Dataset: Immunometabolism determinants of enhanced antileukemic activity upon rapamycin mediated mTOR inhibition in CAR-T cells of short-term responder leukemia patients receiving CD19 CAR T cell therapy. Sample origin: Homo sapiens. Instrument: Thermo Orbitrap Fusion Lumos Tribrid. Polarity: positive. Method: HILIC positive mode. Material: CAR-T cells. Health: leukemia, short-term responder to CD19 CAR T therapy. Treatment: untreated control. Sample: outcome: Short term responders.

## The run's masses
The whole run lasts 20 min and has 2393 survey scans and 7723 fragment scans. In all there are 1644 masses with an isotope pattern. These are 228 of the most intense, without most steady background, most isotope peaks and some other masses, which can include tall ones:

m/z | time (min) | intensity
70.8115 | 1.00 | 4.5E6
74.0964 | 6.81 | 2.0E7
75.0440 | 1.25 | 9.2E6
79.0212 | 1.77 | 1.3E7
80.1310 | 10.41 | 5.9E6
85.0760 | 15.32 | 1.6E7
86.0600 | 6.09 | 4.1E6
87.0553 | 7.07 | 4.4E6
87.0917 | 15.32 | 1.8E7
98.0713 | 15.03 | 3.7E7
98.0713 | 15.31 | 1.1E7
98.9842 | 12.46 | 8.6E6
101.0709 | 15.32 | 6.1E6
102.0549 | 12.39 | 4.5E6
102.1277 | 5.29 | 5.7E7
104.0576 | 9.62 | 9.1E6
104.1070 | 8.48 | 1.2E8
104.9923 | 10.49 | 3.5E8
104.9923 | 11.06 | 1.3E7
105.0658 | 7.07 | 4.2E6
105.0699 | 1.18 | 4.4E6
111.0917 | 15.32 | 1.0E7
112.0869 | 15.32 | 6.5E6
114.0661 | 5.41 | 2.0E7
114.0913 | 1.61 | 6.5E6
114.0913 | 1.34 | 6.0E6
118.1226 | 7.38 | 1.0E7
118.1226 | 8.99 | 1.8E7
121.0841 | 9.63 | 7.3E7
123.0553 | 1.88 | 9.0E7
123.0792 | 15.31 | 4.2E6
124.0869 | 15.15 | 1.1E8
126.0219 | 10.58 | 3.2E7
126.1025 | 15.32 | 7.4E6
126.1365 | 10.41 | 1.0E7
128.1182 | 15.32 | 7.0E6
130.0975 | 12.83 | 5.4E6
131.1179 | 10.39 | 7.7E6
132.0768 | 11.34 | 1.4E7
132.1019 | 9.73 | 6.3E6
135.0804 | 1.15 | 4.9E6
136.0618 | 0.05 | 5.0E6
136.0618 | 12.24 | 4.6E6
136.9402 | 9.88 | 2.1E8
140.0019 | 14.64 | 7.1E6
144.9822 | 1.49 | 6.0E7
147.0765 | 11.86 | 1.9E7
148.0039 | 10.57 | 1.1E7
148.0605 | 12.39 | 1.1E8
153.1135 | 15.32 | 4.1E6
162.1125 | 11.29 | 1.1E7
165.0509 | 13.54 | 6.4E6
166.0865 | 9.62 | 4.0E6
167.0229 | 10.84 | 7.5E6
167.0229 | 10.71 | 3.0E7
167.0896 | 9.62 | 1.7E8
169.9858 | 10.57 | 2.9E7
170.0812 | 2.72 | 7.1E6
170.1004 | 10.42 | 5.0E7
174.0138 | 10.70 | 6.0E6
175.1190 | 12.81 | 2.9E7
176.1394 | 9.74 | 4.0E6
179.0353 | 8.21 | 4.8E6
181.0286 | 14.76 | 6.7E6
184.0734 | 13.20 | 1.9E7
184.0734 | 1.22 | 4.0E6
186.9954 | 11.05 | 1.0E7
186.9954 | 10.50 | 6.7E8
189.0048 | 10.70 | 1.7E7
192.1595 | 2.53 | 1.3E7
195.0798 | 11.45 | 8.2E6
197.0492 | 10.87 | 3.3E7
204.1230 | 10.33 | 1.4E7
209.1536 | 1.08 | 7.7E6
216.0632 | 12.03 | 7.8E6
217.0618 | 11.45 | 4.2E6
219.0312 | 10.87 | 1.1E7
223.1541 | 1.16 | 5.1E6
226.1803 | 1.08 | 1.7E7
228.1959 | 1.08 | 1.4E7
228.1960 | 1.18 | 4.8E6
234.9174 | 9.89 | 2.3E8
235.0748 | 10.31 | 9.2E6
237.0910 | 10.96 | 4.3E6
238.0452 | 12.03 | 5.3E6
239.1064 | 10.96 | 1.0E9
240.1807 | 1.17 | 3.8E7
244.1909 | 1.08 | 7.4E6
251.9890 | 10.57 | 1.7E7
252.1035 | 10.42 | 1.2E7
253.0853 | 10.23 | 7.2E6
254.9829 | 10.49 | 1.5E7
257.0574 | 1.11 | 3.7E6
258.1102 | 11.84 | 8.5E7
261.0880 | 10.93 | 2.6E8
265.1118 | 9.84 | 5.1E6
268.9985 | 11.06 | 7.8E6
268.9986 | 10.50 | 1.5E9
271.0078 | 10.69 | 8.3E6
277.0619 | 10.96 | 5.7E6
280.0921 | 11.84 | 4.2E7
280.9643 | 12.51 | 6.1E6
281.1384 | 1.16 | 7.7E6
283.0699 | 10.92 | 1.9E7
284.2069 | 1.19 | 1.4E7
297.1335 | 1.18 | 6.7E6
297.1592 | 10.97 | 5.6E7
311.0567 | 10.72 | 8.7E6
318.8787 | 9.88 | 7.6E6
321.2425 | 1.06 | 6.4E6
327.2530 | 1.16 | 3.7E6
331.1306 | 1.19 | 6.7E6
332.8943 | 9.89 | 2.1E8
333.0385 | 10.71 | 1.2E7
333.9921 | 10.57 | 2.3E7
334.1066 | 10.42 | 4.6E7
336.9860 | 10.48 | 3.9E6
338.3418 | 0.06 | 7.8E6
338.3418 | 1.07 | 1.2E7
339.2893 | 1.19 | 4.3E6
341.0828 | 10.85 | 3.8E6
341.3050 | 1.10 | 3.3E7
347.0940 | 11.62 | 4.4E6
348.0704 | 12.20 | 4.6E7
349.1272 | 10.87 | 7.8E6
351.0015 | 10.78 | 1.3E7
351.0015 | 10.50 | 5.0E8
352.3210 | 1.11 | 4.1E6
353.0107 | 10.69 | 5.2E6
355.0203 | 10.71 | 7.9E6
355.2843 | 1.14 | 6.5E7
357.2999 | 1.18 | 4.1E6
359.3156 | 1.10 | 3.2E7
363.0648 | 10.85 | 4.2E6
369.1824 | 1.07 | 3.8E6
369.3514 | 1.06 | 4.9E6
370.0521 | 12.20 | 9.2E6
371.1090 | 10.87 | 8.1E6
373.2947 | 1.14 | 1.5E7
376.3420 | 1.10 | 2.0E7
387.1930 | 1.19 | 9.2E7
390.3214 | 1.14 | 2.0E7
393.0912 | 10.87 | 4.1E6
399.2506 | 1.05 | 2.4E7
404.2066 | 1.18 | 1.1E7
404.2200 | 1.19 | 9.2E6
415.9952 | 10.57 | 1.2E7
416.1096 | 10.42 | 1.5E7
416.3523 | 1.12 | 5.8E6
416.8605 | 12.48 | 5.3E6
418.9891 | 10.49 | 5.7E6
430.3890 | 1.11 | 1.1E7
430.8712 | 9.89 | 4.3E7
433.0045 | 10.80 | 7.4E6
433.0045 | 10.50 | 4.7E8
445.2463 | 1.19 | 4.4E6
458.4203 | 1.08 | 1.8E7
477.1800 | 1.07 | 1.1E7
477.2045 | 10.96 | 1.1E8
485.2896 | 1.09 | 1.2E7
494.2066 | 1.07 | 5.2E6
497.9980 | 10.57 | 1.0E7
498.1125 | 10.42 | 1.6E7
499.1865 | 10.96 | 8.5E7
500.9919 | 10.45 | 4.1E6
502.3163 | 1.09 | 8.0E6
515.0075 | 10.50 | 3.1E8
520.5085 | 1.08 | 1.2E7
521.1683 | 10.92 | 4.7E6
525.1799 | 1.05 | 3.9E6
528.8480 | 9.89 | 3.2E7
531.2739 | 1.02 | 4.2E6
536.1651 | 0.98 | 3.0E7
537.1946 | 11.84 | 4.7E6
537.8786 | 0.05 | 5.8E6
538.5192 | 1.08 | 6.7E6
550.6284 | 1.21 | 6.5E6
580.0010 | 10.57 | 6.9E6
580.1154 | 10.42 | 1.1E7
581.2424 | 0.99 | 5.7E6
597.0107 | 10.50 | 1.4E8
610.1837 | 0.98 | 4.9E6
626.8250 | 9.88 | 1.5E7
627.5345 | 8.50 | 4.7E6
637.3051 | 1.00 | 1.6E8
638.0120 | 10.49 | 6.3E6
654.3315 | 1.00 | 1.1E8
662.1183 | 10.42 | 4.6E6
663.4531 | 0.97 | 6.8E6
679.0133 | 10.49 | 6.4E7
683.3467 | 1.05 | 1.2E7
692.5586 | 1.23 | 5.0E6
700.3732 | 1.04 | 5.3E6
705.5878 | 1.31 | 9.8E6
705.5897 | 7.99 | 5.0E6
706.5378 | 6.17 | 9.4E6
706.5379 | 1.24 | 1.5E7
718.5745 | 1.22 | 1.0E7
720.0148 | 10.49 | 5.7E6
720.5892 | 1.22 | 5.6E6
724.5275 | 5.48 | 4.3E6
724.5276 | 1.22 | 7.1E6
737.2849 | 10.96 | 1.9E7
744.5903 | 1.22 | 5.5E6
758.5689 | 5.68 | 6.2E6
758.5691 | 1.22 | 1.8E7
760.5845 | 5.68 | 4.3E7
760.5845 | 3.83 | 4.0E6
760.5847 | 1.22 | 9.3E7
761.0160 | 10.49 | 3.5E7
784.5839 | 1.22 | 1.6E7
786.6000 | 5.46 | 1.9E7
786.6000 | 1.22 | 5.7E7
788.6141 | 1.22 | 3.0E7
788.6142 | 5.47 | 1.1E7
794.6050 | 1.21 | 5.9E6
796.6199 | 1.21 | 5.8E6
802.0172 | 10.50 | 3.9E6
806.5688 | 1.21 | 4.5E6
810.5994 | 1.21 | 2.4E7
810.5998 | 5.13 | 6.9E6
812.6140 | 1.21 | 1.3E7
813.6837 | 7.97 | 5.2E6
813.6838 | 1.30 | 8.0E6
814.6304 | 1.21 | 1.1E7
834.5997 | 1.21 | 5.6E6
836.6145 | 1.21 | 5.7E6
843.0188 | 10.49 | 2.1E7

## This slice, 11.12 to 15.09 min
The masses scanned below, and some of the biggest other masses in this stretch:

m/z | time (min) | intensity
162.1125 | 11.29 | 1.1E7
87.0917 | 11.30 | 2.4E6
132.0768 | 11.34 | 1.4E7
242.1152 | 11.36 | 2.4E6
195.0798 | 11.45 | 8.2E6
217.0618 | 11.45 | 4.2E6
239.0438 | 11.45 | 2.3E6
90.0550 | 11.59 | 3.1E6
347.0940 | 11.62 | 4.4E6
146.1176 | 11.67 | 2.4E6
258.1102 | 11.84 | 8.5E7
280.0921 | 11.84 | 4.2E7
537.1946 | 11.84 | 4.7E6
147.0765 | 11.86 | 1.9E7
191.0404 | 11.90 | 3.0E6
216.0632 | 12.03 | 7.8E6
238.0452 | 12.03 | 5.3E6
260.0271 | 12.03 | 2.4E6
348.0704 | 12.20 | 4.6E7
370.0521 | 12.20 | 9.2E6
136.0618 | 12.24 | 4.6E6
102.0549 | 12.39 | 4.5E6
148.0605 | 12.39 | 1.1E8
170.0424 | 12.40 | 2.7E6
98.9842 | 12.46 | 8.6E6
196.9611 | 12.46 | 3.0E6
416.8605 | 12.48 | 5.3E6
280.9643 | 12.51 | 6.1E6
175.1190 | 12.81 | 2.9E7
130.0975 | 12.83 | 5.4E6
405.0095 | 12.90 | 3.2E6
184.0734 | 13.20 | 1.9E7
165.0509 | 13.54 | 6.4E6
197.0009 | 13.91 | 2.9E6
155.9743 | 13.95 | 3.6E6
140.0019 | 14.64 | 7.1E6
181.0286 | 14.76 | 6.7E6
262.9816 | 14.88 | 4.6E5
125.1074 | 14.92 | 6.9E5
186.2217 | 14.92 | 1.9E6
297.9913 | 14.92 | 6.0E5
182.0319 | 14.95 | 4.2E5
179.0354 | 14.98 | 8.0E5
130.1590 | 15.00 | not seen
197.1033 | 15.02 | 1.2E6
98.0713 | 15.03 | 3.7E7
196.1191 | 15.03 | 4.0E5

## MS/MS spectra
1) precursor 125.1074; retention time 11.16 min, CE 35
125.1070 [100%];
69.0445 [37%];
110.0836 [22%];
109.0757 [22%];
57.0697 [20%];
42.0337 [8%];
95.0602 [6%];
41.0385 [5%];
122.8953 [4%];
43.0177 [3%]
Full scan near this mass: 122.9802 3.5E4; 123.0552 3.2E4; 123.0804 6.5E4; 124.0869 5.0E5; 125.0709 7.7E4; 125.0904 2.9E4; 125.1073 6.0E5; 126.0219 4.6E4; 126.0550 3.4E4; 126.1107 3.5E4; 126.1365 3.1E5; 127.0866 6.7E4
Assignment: Composition C7H13N2+; not identified further. Likely class: Azoles.
Peak formulas, by exact mass:
- 41.0385 C3H5+ loss of C4H8N2
- 42.0337 C2H4N+ loss of C5H9N
- 57.0697 C4H9+ loss of C3H4N2
- 69.0445 C3H5N2+ loss of C4H8
- 95.0602 C5H7N2+ loss of C2H6
- 109.0757 C6H9N2+ loss of CH4
- 125.1070 precursor

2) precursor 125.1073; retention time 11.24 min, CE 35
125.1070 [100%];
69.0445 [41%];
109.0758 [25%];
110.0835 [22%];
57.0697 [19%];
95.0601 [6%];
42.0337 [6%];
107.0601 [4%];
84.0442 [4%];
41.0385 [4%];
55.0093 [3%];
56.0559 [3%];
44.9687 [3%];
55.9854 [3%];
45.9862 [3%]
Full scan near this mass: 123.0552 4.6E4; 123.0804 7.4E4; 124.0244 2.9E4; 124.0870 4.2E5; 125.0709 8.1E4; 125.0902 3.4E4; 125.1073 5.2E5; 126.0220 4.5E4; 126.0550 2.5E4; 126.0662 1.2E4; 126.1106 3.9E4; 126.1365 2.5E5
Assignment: Composition C7H13N2+; not identified further.
Peak formulas, by exact mass:
- 41.0385 C3H5+ loss of C4H8N2
- 42.0337 C2H4N+ loss of C5H9N
- 57.0697 C4H9+ loss of C3H4N2
- 69.0445 C3H5N2+ loss of C4H8
- 95.0601 C5H7N2+ loss of C2H6
- 109.0758 C6H9N2+ loss of CH4
- 125.1070 precursor

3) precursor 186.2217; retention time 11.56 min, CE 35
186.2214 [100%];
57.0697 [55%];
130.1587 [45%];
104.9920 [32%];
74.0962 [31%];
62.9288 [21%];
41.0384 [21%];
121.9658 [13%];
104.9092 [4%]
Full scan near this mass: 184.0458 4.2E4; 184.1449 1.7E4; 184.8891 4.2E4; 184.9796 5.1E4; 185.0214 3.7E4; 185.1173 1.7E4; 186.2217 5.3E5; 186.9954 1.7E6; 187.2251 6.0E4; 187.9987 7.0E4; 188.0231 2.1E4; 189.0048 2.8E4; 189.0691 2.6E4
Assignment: Composition C12H28N+; not identified further.
Peak formulas, by exact mass:
- 41.0384 C3H5+
- 57.0697 C4H9+
- 74.0962 C4H12N+
- 130.1587 C8H20N+ loss of C4H8
- 186.2214 precursor

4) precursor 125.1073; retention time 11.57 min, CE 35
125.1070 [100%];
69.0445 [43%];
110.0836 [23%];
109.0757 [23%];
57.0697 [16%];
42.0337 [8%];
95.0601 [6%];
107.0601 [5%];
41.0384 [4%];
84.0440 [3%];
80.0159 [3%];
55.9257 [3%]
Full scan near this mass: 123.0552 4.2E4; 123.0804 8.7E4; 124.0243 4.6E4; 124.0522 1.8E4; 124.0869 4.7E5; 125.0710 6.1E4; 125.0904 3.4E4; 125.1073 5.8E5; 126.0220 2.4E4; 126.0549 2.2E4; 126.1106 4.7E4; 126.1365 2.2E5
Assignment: Composition C7H13N2+; not identified further. Likely class: Azoles.
Peak formulas, by exact mass:
- 41.0384 C3H5+ loss of C4H8N2
- 42.0337 C2H4N+ loss of C5H9N
- 57.0697 C4H9+ loss of C3H4N2
- 69.0445 C3H5N2+ loss of C4H8
- 95.0601 C5H7N2+ loss of C2H6
- 109.0757 C6H9N2+ loss of CH4
- 125.1070 precursor

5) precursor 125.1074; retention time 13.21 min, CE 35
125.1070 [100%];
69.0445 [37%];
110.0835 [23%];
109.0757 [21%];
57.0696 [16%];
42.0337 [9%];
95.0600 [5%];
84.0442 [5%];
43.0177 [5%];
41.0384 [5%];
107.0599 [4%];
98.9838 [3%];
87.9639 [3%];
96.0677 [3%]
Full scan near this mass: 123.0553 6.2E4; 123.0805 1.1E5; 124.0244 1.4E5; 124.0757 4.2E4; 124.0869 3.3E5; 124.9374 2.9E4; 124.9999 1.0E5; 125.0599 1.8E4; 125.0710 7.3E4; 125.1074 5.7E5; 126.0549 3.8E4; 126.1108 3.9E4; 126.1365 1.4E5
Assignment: Composition C7H13N2+; not identified further.
Peak formulas, by exact mass:
- 41.0384 C3H5+ loss of C4H8N2
- 42.0337 C2H4N+ loss of C5H9N
- 57.0696 C4H9+ loss of C3H4N2
- 69.0445 C3H5N2+ loss of C4H8
- 95.0600 C5H7N2+ loss of C2H6
- 109.0757 C6H9N2+ loss of CH4
- 125.1070 precursor

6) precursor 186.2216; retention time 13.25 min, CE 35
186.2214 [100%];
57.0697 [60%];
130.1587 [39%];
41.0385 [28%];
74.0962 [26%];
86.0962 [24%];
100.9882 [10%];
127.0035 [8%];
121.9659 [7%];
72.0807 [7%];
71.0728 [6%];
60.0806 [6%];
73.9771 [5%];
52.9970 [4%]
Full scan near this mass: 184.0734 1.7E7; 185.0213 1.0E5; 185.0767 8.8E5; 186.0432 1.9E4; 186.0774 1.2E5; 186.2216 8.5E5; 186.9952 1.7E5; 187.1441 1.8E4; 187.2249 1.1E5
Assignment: Composition C12H28N+; not identified further.
Peak formulas, by exact mass:
- 41.0385 C3H5+
- 57.0697 C4H9+
- 60.0806 C3H10N+
- 72.0807 C4H10N+
- 74.0962 C4H12N+
- 86.0962 C5H12N+
- 130.1587 C8H20N+ loss of C4H8
- 186.2214 precursor

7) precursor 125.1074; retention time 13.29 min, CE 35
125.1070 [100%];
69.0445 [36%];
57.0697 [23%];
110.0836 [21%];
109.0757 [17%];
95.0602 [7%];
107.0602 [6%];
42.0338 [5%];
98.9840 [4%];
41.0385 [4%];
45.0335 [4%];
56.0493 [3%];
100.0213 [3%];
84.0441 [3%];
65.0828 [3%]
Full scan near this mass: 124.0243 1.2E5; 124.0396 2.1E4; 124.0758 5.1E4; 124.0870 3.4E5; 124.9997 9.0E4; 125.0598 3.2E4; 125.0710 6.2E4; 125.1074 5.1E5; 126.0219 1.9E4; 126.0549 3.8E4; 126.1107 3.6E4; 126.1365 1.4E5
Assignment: Composition C7H13N2+; not identified further.
Peak formulas, by exact mass:
- 41.0385 C3H5+ loss of C4H8N2
- 42.0338 C2H4N+ loss of C5H9N
- 56.0493 C3H6N+ loss of C4H7N
- 57.0697 C4H9+ loss of C3H4N2
- 69.0445 C3H5N2+ loss of C4H8
- 95.0602 C5H7N2+ loss of C2H6
- 109.0757 C6H9N2+ loss of CH4
- 125.1070 precursor

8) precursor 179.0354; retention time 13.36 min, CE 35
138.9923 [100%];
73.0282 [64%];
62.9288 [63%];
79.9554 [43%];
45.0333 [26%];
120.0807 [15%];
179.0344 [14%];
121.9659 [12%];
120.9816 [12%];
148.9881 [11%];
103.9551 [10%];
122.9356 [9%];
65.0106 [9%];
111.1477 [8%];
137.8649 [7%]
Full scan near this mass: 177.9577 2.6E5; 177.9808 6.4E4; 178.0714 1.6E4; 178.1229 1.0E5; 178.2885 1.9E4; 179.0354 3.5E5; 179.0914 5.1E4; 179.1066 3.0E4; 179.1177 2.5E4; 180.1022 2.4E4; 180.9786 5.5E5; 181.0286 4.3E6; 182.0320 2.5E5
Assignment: Fragments with one fitting formula: 73.0282 C3H5O2+, 45.0333 C2H5O+. Formula: undetermined. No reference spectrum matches.

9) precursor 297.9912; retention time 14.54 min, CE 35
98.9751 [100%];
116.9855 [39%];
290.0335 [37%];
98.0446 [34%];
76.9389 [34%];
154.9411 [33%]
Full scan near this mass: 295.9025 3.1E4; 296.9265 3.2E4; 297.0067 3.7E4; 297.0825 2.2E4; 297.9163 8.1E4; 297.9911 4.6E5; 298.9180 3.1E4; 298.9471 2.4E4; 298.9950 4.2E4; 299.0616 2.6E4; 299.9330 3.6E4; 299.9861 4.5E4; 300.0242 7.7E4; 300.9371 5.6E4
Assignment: Reads as inorganic or metal-containing ion.

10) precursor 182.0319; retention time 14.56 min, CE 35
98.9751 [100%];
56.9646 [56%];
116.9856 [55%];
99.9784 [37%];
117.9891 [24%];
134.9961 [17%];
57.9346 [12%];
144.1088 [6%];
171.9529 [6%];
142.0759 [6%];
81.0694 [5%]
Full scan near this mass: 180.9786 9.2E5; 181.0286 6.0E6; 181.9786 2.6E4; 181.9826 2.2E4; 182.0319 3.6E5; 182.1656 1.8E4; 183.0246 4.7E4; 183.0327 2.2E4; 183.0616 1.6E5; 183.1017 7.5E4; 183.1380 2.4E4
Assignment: Reads as inorganic or metal-containing ion.

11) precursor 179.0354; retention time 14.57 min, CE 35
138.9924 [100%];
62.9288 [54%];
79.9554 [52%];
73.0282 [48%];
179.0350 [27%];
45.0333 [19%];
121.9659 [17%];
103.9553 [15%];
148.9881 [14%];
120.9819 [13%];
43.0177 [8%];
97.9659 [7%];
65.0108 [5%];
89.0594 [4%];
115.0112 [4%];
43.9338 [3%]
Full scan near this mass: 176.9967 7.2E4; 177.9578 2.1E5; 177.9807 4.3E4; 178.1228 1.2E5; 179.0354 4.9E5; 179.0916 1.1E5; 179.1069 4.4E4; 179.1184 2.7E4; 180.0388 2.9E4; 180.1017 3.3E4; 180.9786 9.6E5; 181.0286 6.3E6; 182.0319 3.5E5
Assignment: Fragments with one fitting formula: 73.0282 C3H5O2+, 45.0333 C2H5O+, 43.0177 C2H3O+. Formula: undetermined. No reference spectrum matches.

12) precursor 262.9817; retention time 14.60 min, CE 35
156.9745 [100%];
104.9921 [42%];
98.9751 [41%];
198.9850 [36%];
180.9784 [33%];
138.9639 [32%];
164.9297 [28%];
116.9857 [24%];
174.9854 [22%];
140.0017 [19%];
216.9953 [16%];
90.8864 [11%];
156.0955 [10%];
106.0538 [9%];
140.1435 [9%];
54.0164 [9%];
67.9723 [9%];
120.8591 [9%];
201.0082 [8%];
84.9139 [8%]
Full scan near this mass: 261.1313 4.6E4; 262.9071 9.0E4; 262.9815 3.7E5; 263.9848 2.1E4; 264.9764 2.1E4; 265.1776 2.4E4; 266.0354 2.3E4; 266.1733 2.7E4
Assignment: Reads as inorganic or metal-containing ion.

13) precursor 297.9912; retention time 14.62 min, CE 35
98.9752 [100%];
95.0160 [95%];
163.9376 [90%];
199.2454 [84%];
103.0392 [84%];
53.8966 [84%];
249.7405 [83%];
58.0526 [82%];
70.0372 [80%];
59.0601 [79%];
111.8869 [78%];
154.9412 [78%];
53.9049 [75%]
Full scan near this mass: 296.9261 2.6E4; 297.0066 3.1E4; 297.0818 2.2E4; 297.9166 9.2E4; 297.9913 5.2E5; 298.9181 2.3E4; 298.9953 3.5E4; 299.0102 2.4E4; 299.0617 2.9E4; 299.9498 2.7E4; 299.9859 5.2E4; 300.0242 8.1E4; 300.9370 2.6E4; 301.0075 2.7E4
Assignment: Reads as inorganic or metal-containing ion. This scan alone may not settle the call.

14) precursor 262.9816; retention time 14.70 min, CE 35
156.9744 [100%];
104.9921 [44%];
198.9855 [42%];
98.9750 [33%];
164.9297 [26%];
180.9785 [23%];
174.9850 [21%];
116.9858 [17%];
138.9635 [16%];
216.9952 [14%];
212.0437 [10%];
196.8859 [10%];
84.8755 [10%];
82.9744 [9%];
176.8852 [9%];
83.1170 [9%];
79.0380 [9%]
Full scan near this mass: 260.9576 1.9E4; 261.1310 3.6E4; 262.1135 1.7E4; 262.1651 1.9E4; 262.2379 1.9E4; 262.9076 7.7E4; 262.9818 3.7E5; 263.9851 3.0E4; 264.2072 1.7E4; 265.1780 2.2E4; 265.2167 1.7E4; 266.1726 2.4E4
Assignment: Reads as inorganic or metal-containing ion.

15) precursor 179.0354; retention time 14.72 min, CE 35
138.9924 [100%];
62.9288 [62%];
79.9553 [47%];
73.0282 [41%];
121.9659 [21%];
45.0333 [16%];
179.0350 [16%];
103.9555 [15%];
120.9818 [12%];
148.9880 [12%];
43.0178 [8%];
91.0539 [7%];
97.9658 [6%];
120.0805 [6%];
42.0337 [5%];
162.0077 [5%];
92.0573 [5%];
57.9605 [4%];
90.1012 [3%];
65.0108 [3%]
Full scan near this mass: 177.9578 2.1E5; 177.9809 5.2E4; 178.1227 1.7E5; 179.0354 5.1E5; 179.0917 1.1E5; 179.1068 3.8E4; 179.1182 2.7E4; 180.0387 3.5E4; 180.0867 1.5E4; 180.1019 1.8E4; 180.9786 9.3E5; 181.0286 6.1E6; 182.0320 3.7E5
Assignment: Fragments with one fitting formula: 91.0539 C7H7+, 73.0282 C3H5O2+, 45.0333 C2H5O+, 43.0178 C2H3O+. Formula: undetermined. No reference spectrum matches.

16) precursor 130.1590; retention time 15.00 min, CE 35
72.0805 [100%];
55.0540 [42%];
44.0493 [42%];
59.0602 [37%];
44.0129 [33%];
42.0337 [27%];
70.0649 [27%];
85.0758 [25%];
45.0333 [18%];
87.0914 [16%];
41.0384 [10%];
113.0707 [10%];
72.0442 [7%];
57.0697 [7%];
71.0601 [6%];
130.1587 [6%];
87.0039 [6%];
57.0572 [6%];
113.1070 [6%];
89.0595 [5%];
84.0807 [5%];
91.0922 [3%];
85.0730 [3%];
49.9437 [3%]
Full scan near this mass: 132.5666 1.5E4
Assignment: Composition C8H20N+; not identified further.
Peak formulas, by exact mass:
- 41.0384 C3H5+
- 44.0493 C2H6N+ loss of C6H14
- 55.0540 C4H7+
- 57.0697 C4H9+ loss of C4H11N
- 72.0805 C4H10N+ loss of C4H10
- 130.1587 precursor

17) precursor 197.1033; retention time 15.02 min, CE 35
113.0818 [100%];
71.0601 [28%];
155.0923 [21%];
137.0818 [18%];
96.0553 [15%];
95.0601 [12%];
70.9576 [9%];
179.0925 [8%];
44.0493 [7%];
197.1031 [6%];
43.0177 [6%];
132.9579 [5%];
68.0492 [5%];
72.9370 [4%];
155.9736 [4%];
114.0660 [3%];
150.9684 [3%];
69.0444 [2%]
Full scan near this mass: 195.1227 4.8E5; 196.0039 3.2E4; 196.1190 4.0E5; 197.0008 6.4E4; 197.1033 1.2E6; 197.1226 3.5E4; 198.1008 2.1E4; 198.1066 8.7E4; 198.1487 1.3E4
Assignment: C8H13N4O2+; most likely C8H12N4O2 as [M+H]+. No structure assigned.
Peak formulas, by exact mass:
- 43.0177 C2H3O+
- 44.0493 C2H6N+
- 68.0492 C4H6N+
- 71.0601 C3H7N2+
- 95.0601 C5H7N2+
- 96.0553 C4H6N3+
- 113.0818 C4H9N4+ loss of C4H4O2
- 137.0818 C6H9N4+ loss of C2H4O2
- 155.0923 C6H11N4O+ loss of C2H2O
- 179.0925 C8H11N4O+ loss of H2O
- 197.1031 precursor

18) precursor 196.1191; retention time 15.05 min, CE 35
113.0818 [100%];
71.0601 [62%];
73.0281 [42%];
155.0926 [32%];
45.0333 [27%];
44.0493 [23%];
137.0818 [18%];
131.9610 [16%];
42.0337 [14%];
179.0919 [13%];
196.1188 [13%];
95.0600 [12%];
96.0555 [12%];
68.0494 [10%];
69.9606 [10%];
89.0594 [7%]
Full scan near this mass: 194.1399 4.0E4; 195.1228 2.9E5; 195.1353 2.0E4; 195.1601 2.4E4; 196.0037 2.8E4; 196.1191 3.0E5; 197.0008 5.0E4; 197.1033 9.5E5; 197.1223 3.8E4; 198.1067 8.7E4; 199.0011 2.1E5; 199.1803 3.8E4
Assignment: Composition C8H14N5O+; not identified further. Another ion of the same compound would help confirm this.
Peak formulas, by exact mass:
- 42.0337 C2H4N+
- 44.0493 C2H6N+
- 45.0333 C2H5O+
- 68.0494 C4H6N+
- 71.0601 C3H7N2+
- 95.0600 C5H7N2+
- 96.0555 C4H6N3+
- 113.0818 C4H9N4+ loss of C4H5NO
- 137.0818 C6H9N4+ loss of C2H5NO
- 155.0926 C6H11N4O+ loss of C2H3N
- 179.0919 C8H11N4O+ loss of NH3
- 196.1188 precursor

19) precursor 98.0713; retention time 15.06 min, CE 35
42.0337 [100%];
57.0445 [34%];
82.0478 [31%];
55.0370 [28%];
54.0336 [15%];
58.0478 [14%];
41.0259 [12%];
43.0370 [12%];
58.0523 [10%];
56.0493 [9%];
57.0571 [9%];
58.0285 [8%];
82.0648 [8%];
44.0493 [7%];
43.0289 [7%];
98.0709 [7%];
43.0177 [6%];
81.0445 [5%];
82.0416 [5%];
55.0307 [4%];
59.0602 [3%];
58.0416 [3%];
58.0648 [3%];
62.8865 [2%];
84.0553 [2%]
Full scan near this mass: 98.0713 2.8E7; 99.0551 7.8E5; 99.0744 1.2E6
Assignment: Composition C4H8N3+; not identified further.
Peak formulas, by exact mass:
- 42.0337 C2H4N+ loss of C2H4N2
- 44.0493 C2H6N+ loss of C2H2N2
- 54.0336 C3H4N+ loss of CH4N2
- 56.0493 C3H6N+ loss of CH2N2
- 57.0445 C2H5N2+ loss of C2H3N
- 81.0445 C4H5N2+ loss of NH3
- 98.0709 precursor

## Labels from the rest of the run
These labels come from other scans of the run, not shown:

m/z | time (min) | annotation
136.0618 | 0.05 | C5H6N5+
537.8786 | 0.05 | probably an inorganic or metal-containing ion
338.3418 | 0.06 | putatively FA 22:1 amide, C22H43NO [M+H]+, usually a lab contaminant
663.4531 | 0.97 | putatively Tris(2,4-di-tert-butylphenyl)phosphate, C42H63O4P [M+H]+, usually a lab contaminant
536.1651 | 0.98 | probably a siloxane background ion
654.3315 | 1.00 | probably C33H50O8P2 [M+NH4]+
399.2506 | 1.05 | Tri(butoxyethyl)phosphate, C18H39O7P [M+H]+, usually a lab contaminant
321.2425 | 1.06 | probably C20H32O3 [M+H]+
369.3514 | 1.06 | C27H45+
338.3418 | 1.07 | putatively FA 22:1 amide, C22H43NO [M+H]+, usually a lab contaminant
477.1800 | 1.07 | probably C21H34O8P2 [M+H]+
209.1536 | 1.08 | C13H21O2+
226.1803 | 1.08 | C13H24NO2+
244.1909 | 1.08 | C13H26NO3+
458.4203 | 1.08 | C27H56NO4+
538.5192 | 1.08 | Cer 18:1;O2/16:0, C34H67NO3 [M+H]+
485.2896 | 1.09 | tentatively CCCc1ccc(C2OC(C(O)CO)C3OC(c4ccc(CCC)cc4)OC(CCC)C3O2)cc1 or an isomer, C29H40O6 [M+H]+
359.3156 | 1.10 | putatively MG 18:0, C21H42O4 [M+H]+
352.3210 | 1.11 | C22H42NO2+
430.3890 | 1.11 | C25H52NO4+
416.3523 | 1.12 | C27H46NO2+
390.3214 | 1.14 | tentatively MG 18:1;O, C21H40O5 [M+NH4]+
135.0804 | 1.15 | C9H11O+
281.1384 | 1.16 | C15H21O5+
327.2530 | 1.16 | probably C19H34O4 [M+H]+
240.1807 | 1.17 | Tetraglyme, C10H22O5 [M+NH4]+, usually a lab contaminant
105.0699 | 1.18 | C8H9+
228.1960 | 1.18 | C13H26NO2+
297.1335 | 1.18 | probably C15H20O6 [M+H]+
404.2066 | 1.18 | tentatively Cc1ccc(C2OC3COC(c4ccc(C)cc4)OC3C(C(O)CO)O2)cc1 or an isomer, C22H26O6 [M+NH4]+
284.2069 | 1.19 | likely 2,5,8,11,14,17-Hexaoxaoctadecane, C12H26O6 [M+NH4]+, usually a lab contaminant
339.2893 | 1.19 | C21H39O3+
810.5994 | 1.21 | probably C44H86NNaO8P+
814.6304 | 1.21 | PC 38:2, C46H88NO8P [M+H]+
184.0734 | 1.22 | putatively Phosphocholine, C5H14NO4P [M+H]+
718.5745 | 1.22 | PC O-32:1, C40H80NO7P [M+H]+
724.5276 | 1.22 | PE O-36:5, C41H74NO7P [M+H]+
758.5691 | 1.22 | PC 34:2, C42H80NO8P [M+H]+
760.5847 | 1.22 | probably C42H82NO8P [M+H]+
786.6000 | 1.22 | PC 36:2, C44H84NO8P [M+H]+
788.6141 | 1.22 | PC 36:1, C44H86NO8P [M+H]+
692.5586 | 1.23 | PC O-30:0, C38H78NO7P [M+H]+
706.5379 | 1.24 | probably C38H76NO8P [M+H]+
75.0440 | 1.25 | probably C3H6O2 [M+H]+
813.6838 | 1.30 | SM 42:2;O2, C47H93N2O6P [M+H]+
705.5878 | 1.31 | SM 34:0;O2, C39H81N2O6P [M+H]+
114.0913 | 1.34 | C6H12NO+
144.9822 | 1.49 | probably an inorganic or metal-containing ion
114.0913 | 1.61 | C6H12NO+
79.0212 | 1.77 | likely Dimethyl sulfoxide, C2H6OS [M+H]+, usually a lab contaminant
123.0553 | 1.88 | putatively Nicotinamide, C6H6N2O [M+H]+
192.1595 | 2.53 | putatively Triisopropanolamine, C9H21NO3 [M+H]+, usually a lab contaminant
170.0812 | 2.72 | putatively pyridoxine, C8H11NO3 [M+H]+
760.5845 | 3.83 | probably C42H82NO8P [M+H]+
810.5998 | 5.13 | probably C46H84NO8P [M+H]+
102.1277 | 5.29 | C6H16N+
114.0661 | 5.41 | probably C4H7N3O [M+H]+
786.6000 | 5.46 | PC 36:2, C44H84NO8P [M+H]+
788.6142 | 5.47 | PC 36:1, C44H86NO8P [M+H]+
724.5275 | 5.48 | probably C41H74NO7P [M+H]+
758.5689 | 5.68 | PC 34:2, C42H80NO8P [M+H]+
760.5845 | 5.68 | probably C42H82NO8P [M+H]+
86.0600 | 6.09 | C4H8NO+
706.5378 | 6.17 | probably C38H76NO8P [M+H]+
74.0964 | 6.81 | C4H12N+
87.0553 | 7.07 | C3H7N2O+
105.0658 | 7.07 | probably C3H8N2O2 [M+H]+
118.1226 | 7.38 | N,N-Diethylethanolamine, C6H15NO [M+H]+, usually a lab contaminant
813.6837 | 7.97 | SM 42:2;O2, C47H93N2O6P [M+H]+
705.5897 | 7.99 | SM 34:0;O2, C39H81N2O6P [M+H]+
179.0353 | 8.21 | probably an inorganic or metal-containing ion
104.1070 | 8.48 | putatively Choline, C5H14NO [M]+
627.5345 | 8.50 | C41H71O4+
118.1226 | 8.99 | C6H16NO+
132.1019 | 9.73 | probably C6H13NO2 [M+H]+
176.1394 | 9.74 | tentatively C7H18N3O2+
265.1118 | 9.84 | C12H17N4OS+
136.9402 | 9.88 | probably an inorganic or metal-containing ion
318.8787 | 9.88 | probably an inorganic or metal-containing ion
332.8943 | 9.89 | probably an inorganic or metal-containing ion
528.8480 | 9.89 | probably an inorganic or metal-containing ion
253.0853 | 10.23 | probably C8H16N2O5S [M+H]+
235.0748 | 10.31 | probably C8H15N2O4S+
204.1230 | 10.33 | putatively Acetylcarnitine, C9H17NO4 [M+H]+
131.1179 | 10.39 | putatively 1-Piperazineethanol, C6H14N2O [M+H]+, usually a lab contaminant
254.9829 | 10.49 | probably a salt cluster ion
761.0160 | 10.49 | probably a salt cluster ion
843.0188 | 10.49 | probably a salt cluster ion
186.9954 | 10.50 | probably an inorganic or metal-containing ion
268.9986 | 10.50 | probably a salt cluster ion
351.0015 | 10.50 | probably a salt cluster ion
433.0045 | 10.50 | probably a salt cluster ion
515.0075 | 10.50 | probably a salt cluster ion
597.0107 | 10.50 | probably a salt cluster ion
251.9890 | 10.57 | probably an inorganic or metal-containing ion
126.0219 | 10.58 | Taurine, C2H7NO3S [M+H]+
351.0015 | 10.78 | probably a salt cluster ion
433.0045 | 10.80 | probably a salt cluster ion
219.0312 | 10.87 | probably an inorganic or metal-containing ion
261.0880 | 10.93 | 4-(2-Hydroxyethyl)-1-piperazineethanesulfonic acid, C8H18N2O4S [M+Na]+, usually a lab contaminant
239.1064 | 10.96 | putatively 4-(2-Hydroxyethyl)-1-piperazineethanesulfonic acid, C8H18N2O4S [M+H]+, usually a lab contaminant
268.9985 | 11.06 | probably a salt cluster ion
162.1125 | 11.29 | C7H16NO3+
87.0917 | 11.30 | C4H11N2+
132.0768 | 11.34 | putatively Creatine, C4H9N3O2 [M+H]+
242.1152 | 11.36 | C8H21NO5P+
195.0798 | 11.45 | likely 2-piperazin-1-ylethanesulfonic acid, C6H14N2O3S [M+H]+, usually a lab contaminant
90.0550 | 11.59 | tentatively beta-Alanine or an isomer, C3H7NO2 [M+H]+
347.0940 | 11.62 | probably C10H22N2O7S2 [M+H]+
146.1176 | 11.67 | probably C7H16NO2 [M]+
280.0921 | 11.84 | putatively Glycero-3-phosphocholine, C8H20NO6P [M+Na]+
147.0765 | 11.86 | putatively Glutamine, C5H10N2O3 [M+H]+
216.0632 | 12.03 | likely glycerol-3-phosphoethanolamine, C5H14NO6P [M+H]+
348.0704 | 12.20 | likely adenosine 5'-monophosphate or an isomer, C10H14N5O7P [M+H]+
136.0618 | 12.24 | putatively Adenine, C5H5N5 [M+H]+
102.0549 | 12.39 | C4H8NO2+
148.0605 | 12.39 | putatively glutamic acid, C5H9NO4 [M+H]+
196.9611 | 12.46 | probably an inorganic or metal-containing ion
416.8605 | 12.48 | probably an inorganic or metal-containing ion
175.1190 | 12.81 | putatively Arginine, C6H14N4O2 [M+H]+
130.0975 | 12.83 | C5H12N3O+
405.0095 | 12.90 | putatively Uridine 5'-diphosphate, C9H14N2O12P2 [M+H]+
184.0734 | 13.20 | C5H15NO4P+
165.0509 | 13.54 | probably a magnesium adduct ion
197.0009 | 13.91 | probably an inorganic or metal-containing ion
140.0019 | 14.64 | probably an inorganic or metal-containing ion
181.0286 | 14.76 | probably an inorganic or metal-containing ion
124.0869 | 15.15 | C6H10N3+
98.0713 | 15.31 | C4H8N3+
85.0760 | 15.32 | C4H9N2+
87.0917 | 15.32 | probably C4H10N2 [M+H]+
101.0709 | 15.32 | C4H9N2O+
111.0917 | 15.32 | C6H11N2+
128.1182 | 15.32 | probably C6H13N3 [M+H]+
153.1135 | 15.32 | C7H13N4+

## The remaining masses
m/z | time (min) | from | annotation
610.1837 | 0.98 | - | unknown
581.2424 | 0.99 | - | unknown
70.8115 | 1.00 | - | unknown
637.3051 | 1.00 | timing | probably [M+H]+ of the molecule that gives 654.3315 (C33H50O8P2)
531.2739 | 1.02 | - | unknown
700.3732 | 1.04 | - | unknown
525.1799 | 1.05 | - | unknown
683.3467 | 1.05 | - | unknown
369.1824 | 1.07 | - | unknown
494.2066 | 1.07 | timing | probably [M+NH4]+ of the molecule that gives 477.1800 (C21H34O8P2)
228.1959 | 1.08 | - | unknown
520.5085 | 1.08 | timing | probably [M+H-H2O]+ of the molecule that gives 538.5192 (Cer 18:1;O2/16:0)
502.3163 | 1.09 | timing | probably [M+NH4]+ of the molecule that gives 485.2896 (C29H40O6)
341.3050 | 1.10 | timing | probably [M+H-H2O]+ of the molecule that gives 359.3156 (putatively MG 18:0)
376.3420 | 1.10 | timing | probably [M+NH4]+ of the molecule that gives 359.3156 (putatively MG 18:0)
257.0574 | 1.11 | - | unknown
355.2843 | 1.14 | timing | probably [M+H-H2O]+ of the molecule that gives 390.3214 (tentatively MG 18:1;O)
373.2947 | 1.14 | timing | probably [M+H]+ of the molecule that gives 390.3214 (tentatively MG 18:1;O)
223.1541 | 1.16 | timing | probably [M+H]+ of the molecule that gives 240.1807 (Tetraglyme), usually a lab contaminant
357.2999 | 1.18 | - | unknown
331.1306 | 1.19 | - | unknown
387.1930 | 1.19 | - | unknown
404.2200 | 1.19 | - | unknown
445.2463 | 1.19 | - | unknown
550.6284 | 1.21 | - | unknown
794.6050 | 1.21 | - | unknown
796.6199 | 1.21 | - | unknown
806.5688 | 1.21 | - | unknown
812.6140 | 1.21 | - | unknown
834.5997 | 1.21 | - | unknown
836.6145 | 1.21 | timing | probably [M+Na]+ of the molecule that gives 814.6304 (PC 38:2)
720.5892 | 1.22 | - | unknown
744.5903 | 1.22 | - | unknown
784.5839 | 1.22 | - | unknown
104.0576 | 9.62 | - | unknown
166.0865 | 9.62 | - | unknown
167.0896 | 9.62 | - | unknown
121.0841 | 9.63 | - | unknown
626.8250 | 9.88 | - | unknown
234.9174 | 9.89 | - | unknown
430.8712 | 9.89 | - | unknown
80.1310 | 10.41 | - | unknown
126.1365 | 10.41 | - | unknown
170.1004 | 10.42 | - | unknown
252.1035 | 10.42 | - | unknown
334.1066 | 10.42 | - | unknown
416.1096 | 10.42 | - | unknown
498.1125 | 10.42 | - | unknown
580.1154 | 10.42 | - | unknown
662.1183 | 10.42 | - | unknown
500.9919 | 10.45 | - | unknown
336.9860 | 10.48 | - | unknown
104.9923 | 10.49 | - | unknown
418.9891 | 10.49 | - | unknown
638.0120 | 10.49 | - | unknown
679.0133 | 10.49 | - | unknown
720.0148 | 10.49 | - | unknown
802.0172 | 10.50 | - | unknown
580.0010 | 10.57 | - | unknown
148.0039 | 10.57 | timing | probably [M+Na]+ of the molecule that gives 126.0219 (Taurine)
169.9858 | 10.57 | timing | probably [M+2Na-H]+ of the molecule that gives 126.0219 (Taurine)
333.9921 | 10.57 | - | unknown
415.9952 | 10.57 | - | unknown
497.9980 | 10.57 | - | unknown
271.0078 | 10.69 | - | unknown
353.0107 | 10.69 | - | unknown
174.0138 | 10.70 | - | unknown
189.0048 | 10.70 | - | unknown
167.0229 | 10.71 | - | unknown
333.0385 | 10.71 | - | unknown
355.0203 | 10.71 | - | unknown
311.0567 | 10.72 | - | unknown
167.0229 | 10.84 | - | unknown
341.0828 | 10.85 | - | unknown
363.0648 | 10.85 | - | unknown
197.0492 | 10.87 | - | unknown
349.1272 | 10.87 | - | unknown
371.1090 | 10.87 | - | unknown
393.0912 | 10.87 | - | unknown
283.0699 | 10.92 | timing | probably [M+2Na-H]+ of the molecule that gives 261.0880 (C8H18N2O4S), usually a lab contaminant
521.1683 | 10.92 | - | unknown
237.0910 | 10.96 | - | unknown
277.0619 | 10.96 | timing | probably [M+K]+ of the molecule that gives 239.1064 (C8H18N2O4S), usually a lab contaminant
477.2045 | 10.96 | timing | probably [2M+H]+ of the molecule that gives 239.1064 (C8H18N2O4S), usually a lab contaminant
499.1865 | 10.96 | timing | probably [2M+Na]+ of the molecule that gives 239.1064 (C8H18N2O4S), usually a lab contaminant
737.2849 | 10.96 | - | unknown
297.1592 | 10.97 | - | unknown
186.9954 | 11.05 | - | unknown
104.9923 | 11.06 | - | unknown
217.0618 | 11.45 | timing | probably [M+Na]+ of the molecule that gives 195.0798 (likely 2-piperazin-1-ylethanesulfonic acid), usually a lab contaminant
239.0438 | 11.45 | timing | probably [M+2Na-H]+ of the molecule that gives 195.0798 (likely 2-piperazin-1-ylethanesulfonic acid), usually a lab contaminant
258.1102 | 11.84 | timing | probably [M+H]+ of the molecule that gives 280.0921 (putatively Glycero-3-phosphocholine)
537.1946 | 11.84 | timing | probably [2M+Na]+ of the molecule that gives 280.0921 (putatively Glycero-3-phosphocholine)
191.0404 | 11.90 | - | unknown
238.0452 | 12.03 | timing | probably [M+Na]+ of the molecule that gives 216.0632 (likely glycerol-3-phosphoethanolamine)
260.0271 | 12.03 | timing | probably [M+2Na-H]+ of the molecule that gives 216.0632 (likely glycerol-3-phosphoethanolamine)
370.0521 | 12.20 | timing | probably [M+Na]+ of the molecule that gives 348.0704 (likely adenosine 5'-monophosphate or an isomer)
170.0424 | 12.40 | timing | probably [M+Na]+ of the molecule that gives 148.0605 (putatively glutamic acid)
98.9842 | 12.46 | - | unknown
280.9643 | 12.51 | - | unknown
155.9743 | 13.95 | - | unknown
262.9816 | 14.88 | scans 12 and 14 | probably an inorganic or metal-containing ion
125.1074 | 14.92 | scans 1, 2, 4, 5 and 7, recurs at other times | C7H13N2+ (perhaps background, or a peak's tail)
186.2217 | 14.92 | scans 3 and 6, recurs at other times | C12H28N+ (perhaps background, or a peak's tail)
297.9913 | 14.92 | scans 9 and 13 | probably an inorganic or metal-containing ion
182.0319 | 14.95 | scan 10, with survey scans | probably an isotope peak of 181.0286
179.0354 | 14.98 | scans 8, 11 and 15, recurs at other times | unknown (perhaps background, or a peak's tail)
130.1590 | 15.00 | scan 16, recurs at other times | C8H20N+ (not in the survey scan, so doubtful) (perhaps background, or a peak's tail)
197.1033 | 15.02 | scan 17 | probably C8H12N4O2 [M+H]+
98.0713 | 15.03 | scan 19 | C4H8N3+
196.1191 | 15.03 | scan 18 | probably C8H14N5O+
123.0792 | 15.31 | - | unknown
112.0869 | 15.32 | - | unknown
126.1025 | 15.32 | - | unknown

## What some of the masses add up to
- At 1.00 min, 2 masses probably come from one molecule, C33H50O8P2: 654.3315 [M+NH4]+ and 637.3051 [M+H]+.
- At 1.07 min, 2 masses probably come from one molecule, C21H34O8P2: 477.1800 [M+H]+ and 494.2066 [M+NH4]+.
- At 1.08 min, 2 masses probably come from one molecule, Cer 18:1;O2/16:0 (C34H67NO3): 538.5192 [M+H]+ and 520.5085 [M+H-H2O]+.
- At 1.09 min, 2 masses probably come from one molecule, tentatively CCCc1ccc(C2OC(C(O)CO)C3OC(c4ccc(CCC)cc4)OC(CCC)C3O2)cc1 or an isomer (C29H40O6): 485.2896 [M+H]+ and 502.3163 [M+NH4]+.
- At 1.10 min, 3 masses probably come from one molecule, putatively MG 18:0 (C21H42O4): 359.3156 [M+H]+, 376.3420 [M+NH4]+ and 341.3050 [M+H-H2O]+.
- At 1.14 min, 3 masses probably come from one molecule, tentatively MG 18:1;O (C21H40O5): 390.3214 [M+NH4]+, 373.2947 [M+H]+ and 355.2843 [M+H-H2O]+.
- At 1.17 min, 2 masses probably come from one molecule, Tetraglyme (C10H22O5), usually a lab contaminant: 240.1807 [M+NH4]+ and 223.1541 [M+H]+.
- At 1.21 min, 2 masses probably come from one molecule, PC 38:2 (C46H88NO8P): 814.6304 [M+H]+ and 836.6145 [M+Na]+.
- At 10.58 min, 3 masses probably come from one molecule, Taurine (C2H7NO3S): 126.0219 [M+H]+, 148.0039 [M+Na]+ and 169.9858 [M+2Na-H]+.
- At 10.93 min, 2 masses probably come from one molecule, 4-(2-Hydroxyethyl)-1-piperazineethanesulfonic acid (C8H18N2O4S), usually a lab contaminant: 261.0880 [M+Na]+ and 283.0699 [M+2Na-H]+.
- At 10.96 min, 4 masses probably come from one molecule, putatively 4-(2-Hydroxyethyl)-1-piperazineethanesulfonic acid (C8H18N2O4S), usually a lab contaminant: 239.1064 [M+H]+, 277.0619 [M+K]+, 477.2045 [2M+H]+ and 499.1865 [2M+Na]+.
- At 11.45 min, 3 masses probably come from one molecule, likely 2-piperazin-1-ylethanesulfonic acid (C6H14N2O3S), usually a lab contaminant: 195.0798 [M+H]+, 217.0618 [M+Na]+ and 239.0438 [M+2Na-H]+.
- At 11.84 min, 3 masses probably come from one molecule, putatively Glycero-3-phosphocholine (C8H20NO6P): 280.0921 [M+Na]+, 258.1102 [M+H]+ and 537.1946 [2M+Na]+.
- At 12.03 min, 3 masses probably come from one molecule, likely glycerol-3-phosphoethanolamine (C5H14NO6P): 216.0632 [M+H]+, 238.0452 [M+Na]+ and 260.0271 [M+2Na-H]+.
- At 12.20 min, 2 masses probably come from one molecule, likely adenosine 5'-monophosphate or an isomer (C10H14N5O7P): 348.0704 [M+H]+ and 370.0521 [M+Na]+.
- At 12.39 min, 2 masses probably come from one molecule, putatively glutamic acid (C5H9NO4): 148.0605 [M+H]+ and 170.0424 [M+Na]+.